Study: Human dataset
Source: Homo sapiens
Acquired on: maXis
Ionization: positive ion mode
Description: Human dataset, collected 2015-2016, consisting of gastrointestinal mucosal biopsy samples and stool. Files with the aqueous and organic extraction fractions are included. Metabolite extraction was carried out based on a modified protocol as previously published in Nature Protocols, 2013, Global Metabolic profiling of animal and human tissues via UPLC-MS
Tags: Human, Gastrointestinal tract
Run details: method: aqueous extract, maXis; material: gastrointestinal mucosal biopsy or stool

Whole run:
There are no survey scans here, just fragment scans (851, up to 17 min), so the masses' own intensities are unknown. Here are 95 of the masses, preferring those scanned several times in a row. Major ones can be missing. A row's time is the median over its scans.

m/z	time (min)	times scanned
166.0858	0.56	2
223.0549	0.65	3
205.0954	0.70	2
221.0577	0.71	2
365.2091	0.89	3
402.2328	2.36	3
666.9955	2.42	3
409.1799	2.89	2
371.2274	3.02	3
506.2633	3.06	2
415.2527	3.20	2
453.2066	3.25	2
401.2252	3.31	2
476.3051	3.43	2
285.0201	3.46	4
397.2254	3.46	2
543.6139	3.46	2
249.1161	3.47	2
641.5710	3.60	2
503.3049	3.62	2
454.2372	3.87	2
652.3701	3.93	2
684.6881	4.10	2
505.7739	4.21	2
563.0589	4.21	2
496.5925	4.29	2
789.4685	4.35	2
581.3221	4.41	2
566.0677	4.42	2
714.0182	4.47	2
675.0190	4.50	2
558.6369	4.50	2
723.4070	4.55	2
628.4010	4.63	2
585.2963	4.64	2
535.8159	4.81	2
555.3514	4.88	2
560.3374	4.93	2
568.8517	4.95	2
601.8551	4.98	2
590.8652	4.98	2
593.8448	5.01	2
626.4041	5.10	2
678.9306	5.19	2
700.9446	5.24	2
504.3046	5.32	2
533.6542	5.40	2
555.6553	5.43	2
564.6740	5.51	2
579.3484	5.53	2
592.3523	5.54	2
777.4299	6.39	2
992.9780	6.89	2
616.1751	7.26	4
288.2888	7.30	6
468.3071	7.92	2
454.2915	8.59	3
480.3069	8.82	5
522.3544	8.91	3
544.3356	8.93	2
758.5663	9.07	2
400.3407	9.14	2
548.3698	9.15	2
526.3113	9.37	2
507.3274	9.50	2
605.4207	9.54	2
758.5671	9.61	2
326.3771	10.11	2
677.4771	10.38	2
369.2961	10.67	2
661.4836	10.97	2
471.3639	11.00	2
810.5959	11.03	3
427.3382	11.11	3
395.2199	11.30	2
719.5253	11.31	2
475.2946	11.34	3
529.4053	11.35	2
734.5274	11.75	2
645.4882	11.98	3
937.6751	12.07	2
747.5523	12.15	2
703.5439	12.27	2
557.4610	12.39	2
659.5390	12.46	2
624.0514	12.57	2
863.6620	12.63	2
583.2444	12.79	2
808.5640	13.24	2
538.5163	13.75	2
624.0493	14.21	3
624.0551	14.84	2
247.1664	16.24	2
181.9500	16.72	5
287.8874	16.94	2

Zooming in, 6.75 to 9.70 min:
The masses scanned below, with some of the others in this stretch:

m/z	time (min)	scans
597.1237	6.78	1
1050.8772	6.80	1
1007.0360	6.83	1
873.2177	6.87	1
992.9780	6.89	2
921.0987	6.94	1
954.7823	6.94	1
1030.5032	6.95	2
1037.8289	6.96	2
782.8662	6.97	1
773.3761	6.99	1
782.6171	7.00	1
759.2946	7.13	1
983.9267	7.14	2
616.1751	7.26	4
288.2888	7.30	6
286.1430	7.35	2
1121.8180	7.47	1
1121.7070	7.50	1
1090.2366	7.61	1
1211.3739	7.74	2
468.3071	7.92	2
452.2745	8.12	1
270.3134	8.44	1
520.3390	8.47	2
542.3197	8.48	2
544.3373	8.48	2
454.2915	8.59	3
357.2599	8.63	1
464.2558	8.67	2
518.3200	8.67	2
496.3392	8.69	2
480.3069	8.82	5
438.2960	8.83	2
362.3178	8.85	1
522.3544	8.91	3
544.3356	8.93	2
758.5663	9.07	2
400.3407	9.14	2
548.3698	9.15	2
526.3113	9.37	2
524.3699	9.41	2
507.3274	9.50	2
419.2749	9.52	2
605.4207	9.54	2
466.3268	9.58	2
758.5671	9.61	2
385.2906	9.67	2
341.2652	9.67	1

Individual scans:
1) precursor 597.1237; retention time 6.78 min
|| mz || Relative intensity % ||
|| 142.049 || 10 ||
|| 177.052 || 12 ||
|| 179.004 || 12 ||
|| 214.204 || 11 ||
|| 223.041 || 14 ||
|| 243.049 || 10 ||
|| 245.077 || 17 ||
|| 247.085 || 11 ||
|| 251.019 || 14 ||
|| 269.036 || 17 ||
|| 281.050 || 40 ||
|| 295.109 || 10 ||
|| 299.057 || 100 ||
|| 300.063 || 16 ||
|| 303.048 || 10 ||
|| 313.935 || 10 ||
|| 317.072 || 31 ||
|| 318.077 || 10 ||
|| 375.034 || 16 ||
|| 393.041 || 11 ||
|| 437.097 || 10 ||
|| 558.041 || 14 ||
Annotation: Reads as siloxane background ion. This scan alone may not settle the call.

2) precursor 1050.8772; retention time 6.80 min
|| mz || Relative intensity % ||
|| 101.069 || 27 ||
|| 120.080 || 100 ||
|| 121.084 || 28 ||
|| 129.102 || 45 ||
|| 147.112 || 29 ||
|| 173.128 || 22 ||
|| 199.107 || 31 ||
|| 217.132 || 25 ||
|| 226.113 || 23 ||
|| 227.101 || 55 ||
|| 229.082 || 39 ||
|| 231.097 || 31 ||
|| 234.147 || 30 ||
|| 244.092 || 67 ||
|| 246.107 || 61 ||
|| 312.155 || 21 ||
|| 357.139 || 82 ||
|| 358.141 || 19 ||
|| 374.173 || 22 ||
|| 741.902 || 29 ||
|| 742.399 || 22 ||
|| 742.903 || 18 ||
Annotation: Fragments with one fitting formula: 147.112 C6H15N2O2+.

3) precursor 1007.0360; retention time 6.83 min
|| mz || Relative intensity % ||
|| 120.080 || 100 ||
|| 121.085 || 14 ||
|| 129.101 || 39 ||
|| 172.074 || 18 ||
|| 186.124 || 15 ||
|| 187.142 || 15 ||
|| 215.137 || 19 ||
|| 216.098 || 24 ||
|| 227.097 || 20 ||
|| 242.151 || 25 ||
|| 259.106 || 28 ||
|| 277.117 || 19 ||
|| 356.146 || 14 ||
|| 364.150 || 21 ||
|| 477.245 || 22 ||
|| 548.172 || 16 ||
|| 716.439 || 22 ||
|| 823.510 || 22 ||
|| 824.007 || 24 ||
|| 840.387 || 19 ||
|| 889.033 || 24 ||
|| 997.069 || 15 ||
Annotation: Fragments with one fitting formula: 120.080 C8H10N+. Often a marker: 120.080 (phenylalanine immonium); isomers are possible.

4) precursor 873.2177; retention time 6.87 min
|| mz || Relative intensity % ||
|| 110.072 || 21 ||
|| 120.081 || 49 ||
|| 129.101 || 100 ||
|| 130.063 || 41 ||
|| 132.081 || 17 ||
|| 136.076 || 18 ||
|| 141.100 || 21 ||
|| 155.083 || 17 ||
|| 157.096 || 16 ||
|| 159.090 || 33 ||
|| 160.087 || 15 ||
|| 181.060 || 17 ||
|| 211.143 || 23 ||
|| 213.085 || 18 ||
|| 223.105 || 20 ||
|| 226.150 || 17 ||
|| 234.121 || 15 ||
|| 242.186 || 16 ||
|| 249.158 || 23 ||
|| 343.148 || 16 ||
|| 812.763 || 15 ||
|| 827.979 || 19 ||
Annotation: Fragments with one fitting formula: 136.076 C8H10NO+, 132.081 C9H10N+, 120.081 C8H10N+. Often a marker: 136.076 (tyrosine immonium), 120.081 (phenylalanine immonium); isomers are possible.

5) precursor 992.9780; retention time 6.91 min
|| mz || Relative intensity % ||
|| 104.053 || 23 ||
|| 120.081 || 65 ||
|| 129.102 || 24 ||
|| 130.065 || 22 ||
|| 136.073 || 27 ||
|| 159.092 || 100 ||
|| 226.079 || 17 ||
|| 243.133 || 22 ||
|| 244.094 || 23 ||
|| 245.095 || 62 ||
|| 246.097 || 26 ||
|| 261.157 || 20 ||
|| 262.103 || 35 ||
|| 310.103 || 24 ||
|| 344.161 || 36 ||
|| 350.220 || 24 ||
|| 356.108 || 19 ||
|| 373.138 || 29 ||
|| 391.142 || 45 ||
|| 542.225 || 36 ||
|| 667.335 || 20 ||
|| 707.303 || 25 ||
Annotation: Fragments with one fitting formula: 130.065 C9H8N+, 120.081 C8H10N+. Often a marker: 130.065 (indole methylene), 120.081 (phenylalanine immonium); isomers are possible.

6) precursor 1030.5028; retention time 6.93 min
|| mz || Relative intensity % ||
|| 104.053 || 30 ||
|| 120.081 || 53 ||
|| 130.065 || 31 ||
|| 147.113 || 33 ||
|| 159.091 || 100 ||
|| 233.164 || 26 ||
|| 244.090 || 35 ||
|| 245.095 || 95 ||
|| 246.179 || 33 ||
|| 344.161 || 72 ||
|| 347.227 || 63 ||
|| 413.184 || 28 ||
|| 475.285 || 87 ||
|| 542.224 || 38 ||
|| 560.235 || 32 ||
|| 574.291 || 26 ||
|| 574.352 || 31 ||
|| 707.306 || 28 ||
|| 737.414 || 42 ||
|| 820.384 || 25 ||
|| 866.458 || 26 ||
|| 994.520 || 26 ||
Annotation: Losses from the precursor: HCl to 994.520. Fragments with one fitting formula: 130.065 C9H8N+, 120.081 C8H10N+. Often a marker: 130.065 (indole methylene), 120.081 (phenylalanine immonium); isomers are possible.

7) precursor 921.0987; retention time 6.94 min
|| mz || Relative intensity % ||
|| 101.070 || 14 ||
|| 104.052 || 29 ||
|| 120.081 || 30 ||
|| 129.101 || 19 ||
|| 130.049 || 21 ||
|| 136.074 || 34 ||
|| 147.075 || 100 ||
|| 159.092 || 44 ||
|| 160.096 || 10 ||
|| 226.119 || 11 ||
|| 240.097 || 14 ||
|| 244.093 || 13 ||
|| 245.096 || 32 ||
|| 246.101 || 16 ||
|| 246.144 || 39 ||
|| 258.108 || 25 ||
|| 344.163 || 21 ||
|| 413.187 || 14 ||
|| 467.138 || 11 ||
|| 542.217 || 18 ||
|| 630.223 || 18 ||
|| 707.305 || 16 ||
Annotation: Fragments with one fitting formula: 147.075 C5H11N2O3+, 120.081 C8H10N+, 101.070 C4H9N2O+. Often a marker: 120.081 (phenylalanine immonium); isomers are possible.

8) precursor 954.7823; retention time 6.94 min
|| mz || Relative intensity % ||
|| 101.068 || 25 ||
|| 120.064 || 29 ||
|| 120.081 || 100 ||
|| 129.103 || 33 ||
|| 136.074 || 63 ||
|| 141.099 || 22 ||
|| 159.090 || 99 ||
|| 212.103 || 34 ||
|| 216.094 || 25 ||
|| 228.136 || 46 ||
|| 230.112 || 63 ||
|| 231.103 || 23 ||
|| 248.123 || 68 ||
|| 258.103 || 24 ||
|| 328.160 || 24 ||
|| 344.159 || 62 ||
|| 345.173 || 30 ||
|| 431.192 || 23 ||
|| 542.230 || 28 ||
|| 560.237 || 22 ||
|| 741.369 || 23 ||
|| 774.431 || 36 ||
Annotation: Fragments with one fitting formula: 120.081 C8H10N+, 120.064 C4H10NO3+. Often a marker: 120.081 (phenylalanine immonium); isomers are possible.

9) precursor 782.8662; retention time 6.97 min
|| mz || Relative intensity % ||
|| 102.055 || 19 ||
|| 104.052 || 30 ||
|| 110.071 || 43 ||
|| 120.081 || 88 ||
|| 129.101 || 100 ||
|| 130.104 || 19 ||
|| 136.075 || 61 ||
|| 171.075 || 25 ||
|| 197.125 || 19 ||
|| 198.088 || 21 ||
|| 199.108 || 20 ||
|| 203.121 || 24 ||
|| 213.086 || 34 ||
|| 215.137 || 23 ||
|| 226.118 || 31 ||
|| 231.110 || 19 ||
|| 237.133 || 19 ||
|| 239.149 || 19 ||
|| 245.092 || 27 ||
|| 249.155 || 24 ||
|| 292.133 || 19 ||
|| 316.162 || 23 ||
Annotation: Fragments with one fitting formula: 120.081 C8H10N+, 102.055 C4H8NO2+. Often a marker: 120.081 (phenylalanine immonium); isomers are possible.

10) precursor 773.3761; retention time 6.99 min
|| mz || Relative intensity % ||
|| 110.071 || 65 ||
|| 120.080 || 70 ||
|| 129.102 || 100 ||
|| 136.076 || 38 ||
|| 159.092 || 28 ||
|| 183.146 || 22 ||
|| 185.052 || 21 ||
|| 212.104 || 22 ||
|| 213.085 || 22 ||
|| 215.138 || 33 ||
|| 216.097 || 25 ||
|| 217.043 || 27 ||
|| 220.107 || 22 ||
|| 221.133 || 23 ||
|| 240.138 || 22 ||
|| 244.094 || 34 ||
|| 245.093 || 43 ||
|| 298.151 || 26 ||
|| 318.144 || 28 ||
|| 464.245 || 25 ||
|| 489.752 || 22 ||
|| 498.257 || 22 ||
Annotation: Fragments with one fitting formula: 120.080 C8H10N+. Often a marker: 120.080 (phenylalanine immonium); isomers are possible.

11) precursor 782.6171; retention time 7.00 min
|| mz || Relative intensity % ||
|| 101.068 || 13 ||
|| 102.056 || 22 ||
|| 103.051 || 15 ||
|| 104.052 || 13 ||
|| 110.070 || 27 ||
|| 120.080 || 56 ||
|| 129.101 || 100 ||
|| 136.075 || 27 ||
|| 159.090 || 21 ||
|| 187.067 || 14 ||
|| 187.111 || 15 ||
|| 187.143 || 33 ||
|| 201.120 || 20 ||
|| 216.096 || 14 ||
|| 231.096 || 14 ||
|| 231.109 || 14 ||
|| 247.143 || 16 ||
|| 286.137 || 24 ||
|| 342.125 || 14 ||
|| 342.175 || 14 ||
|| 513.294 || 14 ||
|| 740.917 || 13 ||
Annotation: Fragments with one fitting formula: 120.080 C8H10N+, 102.056 C4H8NO2+. Often a marker: 120.080 (phenylalanine immonium); isomers are possible.

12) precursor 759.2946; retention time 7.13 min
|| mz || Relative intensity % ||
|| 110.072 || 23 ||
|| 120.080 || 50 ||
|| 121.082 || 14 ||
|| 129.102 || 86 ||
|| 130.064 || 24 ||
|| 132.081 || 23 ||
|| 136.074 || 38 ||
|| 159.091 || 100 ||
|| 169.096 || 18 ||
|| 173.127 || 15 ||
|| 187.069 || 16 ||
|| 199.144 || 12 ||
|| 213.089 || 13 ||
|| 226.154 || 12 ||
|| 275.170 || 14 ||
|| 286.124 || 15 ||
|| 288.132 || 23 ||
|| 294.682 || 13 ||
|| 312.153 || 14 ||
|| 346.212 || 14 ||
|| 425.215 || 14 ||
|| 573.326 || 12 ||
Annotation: Assigned ions: 159.091 C10H11N2+, 120.080 C8H10N+. Tentative composition C38H43N6O11+.
Candidates for C38H42N6O11 [M+H]+, with the chance of each:
  NC(CC(=O)O)C(=O)NC(Cc1ccc(O)cc1)C(=O)NC(Cc1ccccc1)C(=O)NC(CCC(=O)O)C(=O)NC(Cc1c[nH]c2ccccc12)C(=O)O, p=19%
  other, p=81%

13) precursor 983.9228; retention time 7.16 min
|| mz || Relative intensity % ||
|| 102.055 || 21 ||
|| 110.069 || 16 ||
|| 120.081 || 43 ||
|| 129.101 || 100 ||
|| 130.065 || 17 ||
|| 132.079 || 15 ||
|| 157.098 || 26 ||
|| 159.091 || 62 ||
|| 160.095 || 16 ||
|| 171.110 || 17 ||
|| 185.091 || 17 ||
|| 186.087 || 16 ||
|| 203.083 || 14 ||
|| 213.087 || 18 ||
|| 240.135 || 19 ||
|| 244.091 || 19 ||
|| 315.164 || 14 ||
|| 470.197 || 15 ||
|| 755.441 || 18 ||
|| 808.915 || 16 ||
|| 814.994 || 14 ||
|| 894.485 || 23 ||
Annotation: Fragments with one fitting formula: 130.065 C9H8N+, 120.081 C8H10N+, 102.055 C4H8NO2+. Often a marker: 130.065 (indole methylene), 120.081 (phenylalanine immonium); isomers are possible.

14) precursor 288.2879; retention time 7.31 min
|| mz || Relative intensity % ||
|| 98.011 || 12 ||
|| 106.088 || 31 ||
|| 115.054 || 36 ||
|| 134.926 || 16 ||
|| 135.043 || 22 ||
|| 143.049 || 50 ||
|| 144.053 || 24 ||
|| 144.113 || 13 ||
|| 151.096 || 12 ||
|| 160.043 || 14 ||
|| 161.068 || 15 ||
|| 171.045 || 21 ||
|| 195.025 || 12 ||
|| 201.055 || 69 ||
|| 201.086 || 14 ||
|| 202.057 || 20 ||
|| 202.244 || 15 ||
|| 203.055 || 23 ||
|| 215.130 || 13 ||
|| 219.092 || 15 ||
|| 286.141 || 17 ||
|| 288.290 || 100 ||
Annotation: The ion is C17H38NO2+. This scan alone may not settle the call. Some main peaks are unassigned, so the spectrum may be mixed.

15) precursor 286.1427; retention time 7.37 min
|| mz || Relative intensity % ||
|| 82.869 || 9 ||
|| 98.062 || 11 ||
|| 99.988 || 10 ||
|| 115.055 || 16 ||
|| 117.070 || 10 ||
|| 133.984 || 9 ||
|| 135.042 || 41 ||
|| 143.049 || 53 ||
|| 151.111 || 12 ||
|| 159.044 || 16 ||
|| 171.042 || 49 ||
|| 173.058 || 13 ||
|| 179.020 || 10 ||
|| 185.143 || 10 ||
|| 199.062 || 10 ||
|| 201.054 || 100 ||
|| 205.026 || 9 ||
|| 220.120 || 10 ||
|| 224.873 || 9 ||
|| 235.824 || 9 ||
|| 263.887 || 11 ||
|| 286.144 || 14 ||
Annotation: Assigned ions: 201.054 C12H9O3+, 171.042 C11H7O2+, 159.044 C10H7O2+, 143.049 C10H7O+, 135.042 C8H7O2+, 115.055 C9H7+. Tentatively Piperine, O=C(C=CC=Cc1ccc2c(c1)OCO2)N1CCCCC1 (C17H19NO3, [M+H]+). Likely class: Benzodioxoles.
Candidates for C17H19NO3 [M+H]+, with the chance of each:
  Piperine, O=C(C=CC=Cc1ccc2c(c1)OCO2)N1CCCCC1, p=56%
  other, p=44%

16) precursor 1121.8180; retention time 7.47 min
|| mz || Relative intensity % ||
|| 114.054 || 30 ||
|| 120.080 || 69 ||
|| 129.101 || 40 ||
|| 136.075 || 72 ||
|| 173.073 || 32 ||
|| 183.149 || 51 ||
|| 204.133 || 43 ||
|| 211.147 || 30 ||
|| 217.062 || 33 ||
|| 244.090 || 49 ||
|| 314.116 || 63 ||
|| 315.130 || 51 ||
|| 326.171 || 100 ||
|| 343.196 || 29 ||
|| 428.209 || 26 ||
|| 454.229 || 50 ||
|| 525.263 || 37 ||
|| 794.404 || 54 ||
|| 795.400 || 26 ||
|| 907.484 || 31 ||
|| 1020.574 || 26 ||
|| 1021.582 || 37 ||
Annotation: Fragments with one fitting formula: 120.080 C8H10N+. Often a marker: 120.080 (phenylalanine immonium); isomers are possible.

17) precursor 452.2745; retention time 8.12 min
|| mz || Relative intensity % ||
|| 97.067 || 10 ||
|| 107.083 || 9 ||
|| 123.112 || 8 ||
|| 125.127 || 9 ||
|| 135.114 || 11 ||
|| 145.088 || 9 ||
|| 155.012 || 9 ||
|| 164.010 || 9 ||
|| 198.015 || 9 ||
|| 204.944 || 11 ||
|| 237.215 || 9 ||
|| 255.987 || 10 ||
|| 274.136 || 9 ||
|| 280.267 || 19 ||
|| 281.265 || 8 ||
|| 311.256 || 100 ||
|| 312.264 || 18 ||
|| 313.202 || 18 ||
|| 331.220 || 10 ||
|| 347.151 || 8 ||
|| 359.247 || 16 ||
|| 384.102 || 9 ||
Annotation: Losses from the precursor: C2H8NO4P to 311.256. Assigned product ions: 311.256 C19H35O3+, 198.015 C4H9NO6P+, 164.010 C4H7NO4P+. Tentative composition C21H43NO7P+. Likely class: Glycerophospholipids.

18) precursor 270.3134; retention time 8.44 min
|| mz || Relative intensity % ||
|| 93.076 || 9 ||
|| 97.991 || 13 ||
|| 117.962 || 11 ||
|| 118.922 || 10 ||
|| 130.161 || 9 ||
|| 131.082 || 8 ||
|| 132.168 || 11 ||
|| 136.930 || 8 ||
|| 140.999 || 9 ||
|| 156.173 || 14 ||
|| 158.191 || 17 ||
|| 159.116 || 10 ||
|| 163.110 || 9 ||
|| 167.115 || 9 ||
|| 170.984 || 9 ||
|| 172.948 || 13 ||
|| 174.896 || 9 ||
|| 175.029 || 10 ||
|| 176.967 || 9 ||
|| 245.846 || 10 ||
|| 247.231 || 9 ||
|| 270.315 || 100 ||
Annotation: Tentative composition C18H40N+. May be an in-source fragment.

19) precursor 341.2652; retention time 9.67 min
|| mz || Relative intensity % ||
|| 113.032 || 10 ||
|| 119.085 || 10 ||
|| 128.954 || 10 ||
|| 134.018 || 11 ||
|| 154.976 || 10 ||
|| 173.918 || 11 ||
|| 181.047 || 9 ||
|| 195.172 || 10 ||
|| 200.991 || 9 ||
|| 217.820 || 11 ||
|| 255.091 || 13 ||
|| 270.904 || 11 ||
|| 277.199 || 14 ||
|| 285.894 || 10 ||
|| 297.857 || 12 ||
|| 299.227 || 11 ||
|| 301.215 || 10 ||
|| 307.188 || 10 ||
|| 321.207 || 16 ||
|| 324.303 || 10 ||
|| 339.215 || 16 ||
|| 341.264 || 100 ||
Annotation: Tentative composition C18H38NaO4+. Another ion of the same compound would help confirm this. Some main peaks are unassigned, so the spectrum may be mixed.

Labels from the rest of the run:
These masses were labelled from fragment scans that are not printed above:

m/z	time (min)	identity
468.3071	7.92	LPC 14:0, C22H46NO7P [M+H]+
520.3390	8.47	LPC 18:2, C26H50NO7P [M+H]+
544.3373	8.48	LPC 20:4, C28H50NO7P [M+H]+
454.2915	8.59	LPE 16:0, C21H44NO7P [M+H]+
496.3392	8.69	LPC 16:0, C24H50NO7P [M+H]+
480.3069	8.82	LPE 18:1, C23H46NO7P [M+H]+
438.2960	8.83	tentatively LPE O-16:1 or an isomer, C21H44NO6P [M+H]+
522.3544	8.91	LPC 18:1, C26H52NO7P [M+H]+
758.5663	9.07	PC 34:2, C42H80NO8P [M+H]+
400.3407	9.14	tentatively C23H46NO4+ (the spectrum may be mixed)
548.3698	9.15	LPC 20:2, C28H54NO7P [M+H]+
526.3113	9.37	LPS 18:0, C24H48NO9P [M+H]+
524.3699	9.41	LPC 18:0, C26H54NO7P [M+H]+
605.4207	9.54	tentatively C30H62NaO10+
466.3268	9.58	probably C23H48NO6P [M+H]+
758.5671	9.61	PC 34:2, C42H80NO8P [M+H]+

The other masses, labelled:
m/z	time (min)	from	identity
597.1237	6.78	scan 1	probably a siloxane background ion
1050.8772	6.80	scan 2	unassigned
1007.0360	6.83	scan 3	unassigned
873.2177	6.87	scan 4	unassigned
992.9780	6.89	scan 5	unassigned
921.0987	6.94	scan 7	unassigned
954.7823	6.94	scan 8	unassigned
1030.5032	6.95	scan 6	unassigned
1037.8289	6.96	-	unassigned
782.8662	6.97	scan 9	unassigned
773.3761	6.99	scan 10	unassigned
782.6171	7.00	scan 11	unassigned
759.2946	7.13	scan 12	tentatively C38H43N6O11+
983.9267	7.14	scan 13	unassigned
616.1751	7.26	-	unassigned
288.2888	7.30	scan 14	probably C17H38NO2+ (the spectrum may be mixed)
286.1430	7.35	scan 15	tentatively Piperine, C17H19NO3 [M+H]+
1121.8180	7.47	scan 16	unassigned
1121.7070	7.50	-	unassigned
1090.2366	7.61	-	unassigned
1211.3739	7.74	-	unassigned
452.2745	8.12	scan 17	tentatively C21H43NO7P+
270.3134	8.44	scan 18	tentatively C18H40N+
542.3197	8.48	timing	probably [M+Na]+ of the molecule that gives 520.3390 (LPC 18:2)
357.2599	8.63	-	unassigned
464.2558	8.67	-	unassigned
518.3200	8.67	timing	probably [M+Na]+ of the molecule that gives 496.3392 (LPC 16:0)
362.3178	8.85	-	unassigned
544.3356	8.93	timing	probably [M+Na]+ of the molecule that gives 522.3544 (LPC 18:1)
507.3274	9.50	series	probably an ethoxylated polymer, one of a series with steps of C2H4O
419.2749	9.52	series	probably an ethoxylated polymer, one of a series with steps of C2H4O
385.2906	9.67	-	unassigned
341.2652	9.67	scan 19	tentatively C18H38NaO4+ (the spectrum may be mixed)

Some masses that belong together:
- At 8.47 min, 2 masses probably come from one molecule, LPC 18:2 (C26H50NO7P): 520.3390 [M+H]+ and 542.3197 [M+Na]+.
- At 8.69 min, 2 masses probably come from one molecule, LPC 16:0 (C24H50NO7P): 496.3392 [M+H]+ and 518.3200 [M+Na]+.
- At 8.91 min, 2 masses probably come from one molecule, LPC 18:1 (C26H52NO7P): 522.3544 [M+H]+ and 544.3356 [M+Na]+.